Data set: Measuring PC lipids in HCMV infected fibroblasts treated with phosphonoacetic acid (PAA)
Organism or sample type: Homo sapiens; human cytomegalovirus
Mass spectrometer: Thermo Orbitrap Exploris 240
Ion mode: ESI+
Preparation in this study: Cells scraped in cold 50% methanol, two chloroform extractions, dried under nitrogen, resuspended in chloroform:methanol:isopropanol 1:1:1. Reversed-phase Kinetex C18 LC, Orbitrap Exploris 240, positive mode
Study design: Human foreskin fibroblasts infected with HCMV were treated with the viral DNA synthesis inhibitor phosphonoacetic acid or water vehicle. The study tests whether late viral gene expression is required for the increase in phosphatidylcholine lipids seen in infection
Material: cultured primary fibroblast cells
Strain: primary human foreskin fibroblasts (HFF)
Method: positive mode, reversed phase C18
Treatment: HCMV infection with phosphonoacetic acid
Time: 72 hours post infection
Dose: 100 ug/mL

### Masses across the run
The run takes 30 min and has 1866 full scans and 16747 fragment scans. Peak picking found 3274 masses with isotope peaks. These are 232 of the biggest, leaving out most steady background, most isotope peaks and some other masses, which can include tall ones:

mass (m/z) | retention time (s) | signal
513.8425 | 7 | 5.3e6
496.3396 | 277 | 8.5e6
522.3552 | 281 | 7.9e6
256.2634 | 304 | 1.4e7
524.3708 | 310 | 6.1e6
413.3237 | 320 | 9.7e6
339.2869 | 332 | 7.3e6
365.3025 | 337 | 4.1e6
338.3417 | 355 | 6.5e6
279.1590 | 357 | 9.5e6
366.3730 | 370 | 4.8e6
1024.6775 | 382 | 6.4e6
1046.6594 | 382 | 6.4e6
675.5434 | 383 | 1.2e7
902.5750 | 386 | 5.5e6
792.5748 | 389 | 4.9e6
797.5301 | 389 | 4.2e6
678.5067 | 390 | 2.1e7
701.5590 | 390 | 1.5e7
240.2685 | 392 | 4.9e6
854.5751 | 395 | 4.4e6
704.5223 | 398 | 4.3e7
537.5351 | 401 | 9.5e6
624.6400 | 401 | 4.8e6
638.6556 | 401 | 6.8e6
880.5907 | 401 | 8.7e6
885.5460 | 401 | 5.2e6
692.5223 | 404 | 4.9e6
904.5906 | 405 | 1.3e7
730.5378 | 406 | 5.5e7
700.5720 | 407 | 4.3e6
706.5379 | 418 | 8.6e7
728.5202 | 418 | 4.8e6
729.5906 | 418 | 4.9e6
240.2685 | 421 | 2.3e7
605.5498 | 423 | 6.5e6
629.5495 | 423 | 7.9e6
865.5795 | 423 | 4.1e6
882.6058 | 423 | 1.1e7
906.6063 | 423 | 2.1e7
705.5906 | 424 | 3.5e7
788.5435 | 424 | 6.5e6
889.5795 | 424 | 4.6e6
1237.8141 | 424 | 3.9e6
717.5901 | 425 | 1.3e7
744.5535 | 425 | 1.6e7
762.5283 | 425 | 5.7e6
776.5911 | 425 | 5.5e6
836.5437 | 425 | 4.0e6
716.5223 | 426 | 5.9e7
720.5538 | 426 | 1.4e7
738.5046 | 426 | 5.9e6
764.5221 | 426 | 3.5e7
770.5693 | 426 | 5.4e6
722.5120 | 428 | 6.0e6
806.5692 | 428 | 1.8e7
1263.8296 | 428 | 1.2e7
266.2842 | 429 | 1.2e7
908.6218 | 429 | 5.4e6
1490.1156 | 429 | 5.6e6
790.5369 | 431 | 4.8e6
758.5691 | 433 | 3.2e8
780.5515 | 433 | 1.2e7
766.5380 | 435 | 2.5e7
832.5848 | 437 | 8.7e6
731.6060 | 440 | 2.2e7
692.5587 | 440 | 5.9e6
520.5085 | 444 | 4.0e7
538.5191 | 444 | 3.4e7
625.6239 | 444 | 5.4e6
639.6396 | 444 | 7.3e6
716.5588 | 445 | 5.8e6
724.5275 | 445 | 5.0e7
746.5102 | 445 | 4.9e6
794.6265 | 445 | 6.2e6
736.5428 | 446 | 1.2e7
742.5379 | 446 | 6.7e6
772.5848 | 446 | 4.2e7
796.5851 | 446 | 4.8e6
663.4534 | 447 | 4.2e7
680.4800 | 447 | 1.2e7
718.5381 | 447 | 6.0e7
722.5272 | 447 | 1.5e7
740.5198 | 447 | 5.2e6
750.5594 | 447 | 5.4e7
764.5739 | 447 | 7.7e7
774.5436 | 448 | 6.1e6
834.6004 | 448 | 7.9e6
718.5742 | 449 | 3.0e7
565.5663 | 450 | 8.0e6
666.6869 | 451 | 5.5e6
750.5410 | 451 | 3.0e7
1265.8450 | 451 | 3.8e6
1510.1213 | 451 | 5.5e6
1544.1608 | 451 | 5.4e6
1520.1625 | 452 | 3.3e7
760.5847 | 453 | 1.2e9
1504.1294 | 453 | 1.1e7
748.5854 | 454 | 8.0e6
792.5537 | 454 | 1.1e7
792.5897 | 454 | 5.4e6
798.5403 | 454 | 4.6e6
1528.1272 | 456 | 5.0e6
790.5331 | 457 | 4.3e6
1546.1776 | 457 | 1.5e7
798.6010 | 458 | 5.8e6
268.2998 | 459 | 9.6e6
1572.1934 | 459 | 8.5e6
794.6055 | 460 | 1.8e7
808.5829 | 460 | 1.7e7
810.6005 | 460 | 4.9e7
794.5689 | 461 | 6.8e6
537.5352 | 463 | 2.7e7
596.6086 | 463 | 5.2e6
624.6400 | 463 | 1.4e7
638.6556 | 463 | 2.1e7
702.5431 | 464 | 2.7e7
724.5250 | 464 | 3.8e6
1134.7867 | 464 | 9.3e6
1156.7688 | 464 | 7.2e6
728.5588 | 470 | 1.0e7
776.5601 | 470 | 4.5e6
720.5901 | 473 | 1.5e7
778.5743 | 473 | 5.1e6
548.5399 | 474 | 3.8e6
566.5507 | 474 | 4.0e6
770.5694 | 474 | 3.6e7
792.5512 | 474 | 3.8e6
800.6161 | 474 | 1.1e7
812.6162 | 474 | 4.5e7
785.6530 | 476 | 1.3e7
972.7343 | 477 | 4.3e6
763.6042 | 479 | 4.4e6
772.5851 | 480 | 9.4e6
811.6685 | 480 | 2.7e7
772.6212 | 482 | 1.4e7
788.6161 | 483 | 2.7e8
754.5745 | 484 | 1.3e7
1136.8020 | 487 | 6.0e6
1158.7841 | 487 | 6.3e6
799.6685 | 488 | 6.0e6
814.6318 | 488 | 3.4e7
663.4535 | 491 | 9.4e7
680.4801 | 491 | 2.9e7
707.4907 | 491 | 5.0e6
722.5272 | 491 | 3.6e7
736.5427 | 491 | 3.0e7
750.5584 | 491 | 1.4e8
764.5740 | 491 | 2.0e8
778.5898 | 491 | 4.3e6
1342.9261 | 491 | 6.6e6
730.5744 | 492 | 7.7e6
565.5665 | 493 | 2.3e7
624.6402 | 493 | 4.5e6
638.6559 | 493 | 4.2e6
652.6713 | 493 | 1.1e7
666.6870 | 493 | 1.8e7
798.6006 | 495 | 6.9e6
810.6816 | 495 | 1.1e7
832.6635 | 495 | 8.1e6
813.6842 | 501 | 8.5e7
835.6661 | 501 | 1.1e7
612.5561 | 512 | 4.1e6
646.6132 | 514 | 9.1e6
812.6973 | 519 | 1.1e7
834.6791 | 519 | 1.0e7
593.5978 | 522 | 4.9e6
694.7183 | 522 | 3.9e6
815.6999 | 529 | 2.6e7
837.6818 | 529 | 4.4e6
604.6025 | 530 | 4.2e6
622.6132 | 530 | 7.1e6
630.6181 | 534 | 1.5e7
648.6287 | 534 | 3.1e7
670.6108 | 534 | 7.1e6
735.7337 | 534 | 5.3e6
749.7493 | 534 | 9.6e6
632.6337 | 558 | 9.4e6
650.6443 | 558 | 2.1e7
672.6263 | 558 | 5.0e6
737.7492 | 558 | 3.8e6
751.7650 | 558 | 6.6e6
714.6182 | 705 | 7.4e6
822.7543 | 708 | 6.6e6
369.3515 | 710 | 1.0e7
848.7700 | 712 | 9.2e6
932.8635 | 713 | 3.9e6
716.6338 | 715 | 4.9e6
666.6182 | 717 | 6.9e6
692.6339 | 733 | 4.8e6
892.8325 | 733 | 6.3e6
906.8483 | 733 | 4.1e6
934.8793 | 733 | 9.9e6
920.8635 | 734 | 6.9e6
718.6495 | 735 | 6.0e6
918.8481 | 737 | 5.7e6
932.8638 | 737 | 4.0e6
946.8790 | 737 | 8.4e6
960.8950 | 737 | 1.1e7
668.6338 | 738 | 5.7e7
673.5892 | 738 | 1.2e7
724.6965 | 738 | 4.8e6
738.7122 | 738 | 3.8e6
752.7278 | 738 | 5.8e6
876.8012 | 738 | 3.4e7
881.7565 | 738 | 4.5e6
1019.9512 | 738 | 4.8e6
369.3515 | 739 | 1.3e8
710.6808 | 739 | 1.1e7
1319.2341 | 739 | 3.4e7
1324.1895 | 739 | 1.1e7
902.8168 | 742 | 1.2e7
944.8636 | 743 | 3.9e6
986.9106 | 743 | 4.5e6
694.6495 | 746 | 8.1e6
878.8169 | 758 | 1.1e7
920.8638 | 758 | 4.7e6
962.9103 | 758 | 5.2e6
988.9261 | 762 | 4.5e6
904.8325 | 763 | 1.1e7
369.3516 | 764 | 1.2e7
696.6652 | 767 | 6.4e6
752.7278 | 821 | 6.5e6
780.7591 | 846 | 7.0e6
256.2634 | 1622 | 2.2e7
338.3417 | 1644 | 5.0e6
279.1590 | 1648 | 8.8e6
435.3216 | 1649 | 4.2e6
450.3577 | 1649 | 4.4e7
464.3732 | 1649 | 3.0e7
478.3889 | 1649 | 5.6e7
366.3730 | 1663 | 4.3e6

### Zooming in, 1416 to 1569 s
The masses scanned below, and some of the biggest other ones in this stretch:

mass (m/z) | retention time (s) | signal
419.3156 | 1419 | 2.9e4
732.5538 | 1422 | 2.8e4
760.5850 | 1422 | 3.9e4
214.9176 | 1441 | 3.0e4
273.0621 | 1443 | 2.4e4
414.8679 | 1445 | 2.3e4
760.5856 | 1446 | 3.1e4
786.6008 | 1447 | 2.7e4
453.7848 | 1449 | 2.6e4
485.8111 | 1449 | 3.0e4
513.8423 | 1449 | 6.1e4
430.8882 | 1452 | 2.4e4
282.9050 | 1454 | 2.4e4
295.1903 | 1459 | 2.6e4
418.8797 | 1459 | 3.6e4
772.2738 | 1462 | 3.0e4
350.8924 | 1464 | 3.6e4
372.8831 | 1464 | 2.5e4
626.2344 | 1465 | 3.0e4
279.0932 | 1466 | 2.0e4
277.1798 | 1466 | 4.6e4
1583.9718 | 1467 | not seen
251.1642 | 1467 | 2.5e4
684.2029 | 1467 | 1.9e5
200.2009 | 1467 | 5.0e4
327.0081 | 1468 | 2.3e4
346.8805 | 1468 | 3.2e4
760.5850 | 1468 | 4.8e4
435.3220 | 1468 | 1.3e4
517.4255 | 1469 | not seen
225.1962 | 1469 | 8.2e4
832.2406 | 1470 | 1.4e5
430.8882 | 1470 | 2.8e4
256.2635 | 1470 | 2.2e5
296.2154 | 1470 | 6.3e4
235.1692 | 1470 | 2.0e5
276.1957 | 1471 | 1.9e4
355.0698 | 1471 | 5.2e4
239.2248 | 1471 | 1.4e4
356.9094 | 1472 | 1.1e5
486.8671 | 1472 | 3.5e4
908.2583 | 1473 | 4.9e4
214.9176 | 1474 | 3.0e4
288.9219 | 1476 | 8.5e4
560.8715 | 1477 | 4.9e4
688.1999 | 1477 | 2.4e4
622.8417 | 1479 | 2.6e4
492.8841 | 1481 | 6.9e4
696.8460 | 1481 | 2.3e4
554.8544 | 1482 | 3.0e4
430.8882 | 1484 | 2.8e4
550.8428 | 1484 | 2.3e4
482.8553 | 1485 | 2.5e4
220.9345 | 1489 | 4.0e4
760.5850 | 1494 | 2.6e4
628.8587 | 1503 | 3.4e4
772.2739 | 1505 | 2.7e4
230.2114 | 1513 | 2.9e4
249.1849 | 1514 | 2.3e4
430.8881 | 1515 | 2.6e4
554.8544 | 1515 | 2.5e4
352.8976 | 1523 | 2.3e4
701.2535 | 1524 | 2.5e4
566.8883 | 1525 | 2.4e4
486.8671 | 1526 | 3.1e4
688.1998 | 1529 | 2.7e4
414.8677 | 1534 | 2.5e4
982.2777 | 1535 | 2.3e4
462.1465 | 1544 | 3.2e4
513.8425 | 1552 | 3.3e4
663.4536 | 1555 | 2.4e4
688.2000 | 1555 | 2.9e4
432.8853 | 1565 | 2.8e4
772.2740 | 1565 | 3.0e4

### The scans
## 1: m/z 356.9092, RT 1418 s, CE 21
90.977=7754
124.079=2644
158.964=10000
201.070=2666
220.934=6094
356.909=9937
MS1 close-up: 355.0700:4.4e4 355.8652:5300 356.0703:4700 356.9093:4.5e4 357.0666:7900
Reads as inorganic or metal-containing ion. Confidence 0.80.

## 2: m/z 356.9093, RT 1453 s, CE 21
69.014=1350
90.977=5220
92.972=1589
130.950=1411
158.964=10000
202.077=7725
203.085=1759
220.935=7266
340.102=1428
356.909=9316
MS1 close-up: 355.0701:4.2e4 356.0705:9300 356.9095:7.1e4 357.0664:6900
Reads as inorganic or metal-containing ion. Confidence 0.80.

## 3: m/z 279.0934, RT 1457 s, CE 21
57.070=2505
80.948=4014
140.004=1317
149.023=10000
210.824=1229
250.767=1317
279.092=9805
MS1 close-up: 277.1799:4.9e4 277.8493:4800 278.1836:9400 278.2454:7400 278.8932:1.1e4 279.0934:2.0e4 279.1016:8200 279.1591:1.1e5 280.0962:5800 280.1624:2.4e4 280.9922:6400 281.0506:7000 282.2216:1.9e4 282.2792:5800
Ion formula probably C18H16OP+. The call may need more than this one scan. Much of the strong signal is not assigned to this ion. The spectrum may be mixed.

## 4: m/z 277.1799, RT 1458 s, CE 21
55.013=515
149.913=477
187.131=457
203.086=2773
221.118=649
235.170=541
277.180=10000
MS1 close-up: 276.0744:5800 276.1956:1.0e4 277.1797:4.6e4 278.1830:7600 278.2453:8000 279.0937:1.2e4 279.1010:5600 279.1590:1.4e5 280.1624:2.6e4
Ion formula probably C17H25O3+.

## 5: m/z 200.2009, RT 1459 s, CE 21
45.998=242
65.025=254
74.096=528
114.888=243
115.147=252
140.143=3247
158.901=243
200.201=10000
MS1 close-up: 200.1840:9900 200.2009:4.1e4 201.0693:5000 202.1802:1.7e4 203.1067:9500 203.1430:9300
C12H26NO+; most likely C12H25NO as [M+H]+. No structure assigned. Confidence 0.73.
Peak assignments:
- 200.201 = precursor
- 140.143 = C9H18N+ (loss of C3H8O)
- 74.096 = C4H12N+

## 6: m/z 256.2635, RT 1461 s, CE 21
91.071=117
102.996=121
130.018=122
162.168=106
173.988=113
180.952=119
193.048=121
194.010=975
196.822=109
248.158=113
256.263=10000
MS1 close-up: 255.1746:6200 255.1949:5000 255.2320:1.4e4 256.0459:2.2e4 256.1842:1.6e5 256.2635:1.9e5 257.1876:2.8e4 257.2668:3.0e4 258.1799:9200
Ion formula probably C16H34NO+.

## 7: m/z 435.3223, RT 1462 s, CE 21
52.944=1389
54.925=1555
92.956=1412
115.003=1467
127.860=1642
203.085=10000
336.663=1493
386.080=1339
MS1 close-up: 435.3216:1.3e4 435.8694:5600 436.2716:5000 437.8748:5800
Ranked ion formulas (unconfirmed): C25H43N2O4+, score 0.09. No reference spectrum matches.

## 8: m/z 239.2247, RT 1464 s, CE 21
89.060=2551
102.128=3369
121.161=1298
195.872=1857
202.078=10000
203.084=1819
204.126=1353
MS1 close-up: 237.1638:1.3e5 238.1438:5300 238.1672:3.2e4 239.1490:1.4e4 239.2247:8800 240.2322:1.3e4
Formula: undetermined. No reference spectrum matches. The spectrum may be mixed.

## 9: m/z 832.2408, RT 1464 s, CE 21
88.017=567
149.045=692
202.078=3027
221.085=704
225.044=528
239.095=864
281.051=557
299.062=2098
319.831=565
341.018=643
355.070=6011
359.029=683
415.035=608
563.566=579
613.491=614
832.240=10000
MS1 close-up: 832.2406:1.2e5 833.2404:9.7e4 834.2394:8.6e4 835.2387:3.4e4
Reads as siloxane background ion. Confidence 0.95.

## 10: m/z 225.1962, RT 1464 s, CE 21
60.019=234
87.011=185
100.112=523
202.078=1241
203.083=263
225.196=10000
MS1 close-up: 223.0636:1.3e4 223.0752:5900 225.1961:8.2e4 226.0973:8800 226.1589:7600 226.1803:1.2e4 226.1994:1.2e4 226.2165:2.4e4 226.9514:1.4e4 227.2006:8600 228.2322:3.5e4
Composition C13H25N2O+; not identified further. A better scan would help confirm this.

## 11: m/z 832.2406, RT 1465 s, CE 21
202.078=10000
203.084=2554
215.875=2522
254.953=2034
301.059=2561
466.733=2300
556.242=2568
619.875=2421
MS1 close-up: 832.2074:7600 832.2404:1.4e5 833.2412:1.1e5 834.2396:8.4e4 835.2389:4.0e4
Reads as siloxane background ion. A better scan would help confirm this. Confidence 0.93.

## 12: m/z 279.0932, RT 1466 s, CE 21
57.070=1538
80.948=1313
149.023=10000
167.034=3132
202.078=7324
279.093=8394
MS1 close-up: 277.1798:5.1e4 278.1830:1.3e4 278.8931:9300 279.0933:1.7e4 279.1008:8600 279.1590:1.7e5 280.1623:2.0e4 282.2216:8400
Ion formula probably C18H16OP+. The call may need more than this one scan. The spectrum may be mixed.

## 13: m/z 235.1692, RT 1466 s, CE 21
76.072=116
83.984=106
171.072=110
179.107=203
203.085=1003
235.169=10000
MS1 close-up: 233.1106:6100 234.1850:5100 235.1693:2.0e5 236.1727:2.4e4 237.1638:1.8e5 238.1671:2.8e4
Ion formula probably C15H23O2+. A better scan would help confirm this.

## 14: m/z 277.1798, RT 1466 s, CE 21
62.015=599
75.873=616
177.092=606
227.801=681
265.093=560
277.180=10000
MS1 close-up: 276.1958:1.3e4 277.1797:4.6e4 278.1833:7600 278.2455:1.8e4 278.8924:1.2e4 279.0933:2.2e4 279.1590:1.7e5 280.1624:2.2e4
Ion formula probably C17H25O3+.

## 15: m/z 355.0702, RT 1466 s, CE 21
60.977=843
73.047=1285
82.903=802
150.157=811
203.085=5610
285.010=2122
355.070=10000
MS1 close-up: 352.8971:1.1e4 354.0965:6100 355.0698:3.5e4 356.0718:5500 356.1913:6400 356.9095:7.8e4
Reads as siloxane background ion. Confidence 0.95.

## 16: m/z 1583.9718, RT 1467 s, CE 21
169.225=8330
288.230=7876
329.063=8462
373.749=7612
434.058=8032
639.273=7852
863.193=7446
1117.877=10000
Ion formula probably C86H139N2O24+.

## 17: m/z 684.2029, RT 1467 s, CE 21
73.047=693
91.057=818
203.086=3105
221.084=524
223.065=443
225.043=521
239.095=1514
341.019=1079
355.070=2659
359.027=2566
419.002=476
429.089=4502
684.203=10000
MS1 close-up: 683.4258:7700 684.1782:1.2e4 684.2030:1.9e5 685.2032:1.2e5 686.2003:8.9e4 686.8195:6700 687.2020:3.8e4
Reads as siloxane background ion. Confidence 0.95.

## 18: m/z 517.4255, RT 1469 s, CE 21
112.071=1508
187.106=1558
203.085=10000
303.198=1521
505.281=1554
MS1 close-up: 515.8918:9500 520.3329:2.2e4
Ranked ion formulas (unconfirmed): C33H57O4+, score 0.42. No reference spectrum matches.

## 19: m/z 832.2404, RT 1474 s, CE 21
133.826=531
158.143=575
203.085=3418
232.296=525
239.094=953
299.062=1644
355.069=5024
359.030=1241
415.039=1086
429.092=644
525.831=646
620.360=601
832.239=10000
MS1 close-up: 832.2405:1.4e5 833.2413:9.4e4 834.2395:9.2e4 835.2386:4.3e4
Reads as siloxane background ion. Confidence 0.95.

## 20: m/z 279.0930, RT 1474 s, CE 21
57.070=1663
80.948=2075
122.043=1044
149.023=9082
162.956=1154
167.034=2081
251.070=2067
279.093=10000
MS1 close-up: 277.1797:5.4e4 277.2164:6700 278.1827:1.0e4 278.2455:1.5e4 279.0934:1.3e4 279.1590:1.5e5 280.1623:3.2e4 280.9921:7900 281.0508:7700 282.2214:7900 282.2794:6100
Ion formula probably C18H16OP+. The call may need more than this one scan. Much of the strong signal is not assigned to this ion. The spectrum may be mixed.

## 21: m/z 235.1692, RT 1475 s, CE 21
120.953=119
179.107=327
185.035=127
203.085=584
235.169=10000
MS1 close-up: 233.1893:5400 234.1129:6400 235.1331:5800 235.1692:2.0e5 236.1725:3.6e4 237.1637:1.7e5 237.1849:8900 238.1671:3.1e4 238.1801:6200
Ion formula probably C15H23O2+. A better scan would help confirm this.

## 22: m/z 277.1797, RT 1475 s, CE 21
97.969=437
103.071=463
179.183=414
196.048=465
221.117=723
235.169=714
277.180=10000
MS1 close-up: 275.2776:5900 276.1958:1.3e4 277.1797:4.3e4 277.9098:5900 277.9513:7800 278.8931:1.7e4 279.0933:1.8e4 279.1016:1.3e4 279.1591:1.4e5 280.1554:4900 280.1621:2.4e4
Ion formula probably C17H25O3+.

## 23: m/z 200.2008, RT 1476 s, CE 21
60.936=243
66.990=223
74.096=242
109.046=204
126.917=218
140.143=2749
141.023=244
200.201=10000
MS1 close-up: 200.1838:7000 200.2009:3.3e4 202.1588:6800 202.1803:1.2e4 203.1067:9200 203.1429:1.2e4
C12H26NO+; most likely C12H25NO as [M+H]+. No structure assigned. Confidence 0.74.
Peak assignments:
- 200.201 = precursor
- 140.143 = C9H18N+ (loss of C3H8O)
- 74.096 = C4H12N+

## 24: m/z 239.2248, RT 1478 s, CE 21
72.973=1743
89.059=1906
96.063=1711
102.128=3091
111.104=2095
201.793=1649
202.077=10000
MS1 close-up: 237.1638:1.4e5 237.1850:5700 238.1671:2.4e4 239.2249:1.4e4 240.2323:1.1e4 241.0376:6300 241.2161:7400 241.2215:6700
Formula: undetermined. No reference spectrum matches.

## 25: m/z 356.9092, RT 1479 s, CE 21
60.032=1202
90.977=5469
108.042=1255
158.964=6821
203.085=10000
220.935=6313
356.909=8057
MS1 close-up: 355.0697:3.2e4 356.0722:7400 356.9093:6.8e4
Reads as inorganic or metal-containing ion. Confidence 0.80.

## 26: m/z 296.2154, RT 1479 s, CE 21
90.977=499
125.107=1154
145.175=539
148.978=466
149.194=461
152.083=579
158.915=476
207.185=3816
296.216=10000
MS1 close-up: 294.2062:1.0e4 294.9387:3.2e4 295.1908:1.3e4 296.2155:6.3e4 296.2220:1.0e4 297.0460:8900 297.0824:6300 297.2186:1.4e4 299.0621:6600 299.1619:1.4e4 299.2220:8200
Ranked ion formulas (unconfirmed): C16H30N3S+, score 0.28. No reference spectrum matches.

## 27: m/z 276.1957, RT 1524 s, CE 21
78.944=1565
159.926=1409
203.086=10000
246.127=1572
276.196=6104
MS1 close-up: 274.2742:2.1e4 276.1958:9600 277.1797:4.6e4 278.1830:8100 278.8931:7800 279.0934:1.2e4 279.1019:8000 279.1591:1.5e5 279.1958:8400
Ion formula probably C17H26NO2+. Much of the strong signal is not assigned to this ion.

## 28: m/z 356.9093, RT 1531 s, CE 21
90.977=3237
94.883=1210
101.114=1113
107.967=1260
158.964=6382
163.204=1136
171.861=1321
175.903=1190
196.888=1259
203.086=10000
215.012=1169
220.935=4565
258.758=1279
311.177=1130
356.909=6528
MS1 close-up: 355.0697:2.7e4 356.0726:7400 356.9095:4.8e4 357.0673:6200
Reads as inorganic or metal-containing ion. Confidence 0.80.

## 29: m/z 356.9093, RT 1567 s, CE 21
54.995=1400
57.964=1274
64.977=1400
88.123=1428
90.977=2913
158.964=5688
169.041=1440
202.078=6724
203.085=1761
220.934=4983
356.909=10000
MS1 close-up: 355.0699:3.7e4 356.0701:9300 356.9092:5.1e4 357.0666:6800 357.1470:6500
Reads as inorganic or metal-containing ion. Confidence 0.80.

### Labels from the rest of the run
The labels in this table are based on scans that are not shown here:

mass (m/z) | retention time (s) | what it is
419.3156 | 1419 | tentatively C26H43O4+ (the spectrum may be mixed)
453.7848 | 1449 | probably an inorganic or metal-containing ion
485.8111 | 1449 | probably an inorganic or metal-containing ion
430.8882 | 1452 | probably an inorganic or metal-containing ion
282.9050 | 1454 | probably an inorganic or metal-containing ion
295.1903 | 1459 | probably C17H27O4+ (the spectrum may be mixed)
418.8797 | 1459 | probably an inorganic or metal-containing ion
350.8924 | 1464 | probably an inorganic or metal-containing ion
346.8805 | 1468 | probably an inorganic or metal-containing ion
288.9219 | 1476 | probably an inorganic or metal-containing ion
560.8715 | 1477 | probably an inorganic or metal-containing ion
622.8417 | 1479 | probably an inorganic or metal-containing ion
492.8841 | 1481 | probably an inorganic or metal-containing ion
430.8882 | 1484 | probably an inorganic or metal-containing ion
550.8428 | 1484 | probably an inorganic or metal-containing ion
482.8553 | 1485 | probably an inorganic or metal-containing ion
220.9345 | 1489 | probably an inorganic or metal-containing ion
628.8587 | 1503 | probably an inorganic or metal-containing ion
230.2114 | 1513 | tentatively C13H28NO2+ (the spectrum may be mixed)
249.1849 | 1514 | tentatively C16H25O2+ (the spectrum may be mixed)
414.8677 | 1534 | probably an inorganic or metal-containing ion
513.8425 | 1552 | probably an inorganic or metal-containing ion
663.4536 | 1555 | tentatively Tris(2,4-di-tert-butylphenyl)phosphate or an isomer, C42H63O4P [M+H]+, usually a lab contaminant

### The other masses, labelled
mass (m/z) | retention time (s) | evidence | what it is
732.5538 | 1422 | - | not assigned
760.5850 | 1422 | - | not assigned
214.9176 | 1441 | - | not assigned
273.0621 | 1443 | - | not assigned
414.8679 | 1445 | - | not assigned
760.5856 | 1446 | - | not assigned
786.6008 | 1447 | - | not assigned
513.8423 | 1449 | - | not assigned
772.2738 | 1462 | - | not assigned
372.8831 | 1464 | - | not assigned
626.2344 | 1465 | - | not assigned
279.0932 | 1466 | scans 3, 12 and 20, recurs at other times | tentatively C18H16OP+ (the spectrum may be mixed) (perhaps background, or a peak's tail)
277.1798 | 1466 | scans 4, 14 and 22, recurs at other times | tentatively C17H25O3+ (perhaps background, or a peak's tail)
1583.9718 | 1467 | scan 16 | tentatively C86H139N2O24+ (not in the survey scan, so doubtful)
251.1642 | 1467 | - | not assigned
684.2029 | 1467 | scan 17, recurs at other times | probably a siloxane background ion (perhaps background, or a peak's tail)
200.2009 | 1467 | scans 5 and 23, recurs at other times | probably C12H25NO [M+H]+ (perhaps background, or a peak's tail)
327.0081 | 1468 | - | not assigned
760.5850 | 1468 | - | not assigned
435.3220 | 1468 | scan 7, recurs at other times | not assigned (perhaps background, or a peak's tail)
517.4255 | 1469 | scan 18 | not assigned
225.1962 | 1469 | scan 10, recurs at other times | probably C13H25N2O+ (perhaps background, or a peak's tail)
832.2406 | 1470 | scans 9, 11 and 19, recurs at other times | probably a siloxane background ion (perhaps background, or a peak's tail)
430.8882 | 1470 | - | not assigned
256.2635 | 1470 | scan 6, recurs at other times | tentatively C16H34NO+ (perhaps background, or a peak's tail)
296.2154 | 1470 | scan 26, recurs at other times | not assigned (perhaps background, or a peak's tail)
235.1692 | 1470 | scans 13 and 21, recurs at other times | tentatively C15H23O2+ (perhaps background, or a peak's tail)
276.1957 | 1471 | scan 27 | tentatively C17H26NO2+ (the spectrum may be mixed)
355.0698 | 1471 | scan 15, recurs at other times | probably a siloxane background ion (perhaps background, or a peak's tail)
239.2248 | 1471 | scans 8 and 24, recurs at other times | not assigned (perhaps background, or a peak's tail)
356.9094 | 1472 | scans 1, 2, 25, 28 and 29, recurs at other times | probably an inorganic or metal-containing ion (perhaps background, or a peak's tail)
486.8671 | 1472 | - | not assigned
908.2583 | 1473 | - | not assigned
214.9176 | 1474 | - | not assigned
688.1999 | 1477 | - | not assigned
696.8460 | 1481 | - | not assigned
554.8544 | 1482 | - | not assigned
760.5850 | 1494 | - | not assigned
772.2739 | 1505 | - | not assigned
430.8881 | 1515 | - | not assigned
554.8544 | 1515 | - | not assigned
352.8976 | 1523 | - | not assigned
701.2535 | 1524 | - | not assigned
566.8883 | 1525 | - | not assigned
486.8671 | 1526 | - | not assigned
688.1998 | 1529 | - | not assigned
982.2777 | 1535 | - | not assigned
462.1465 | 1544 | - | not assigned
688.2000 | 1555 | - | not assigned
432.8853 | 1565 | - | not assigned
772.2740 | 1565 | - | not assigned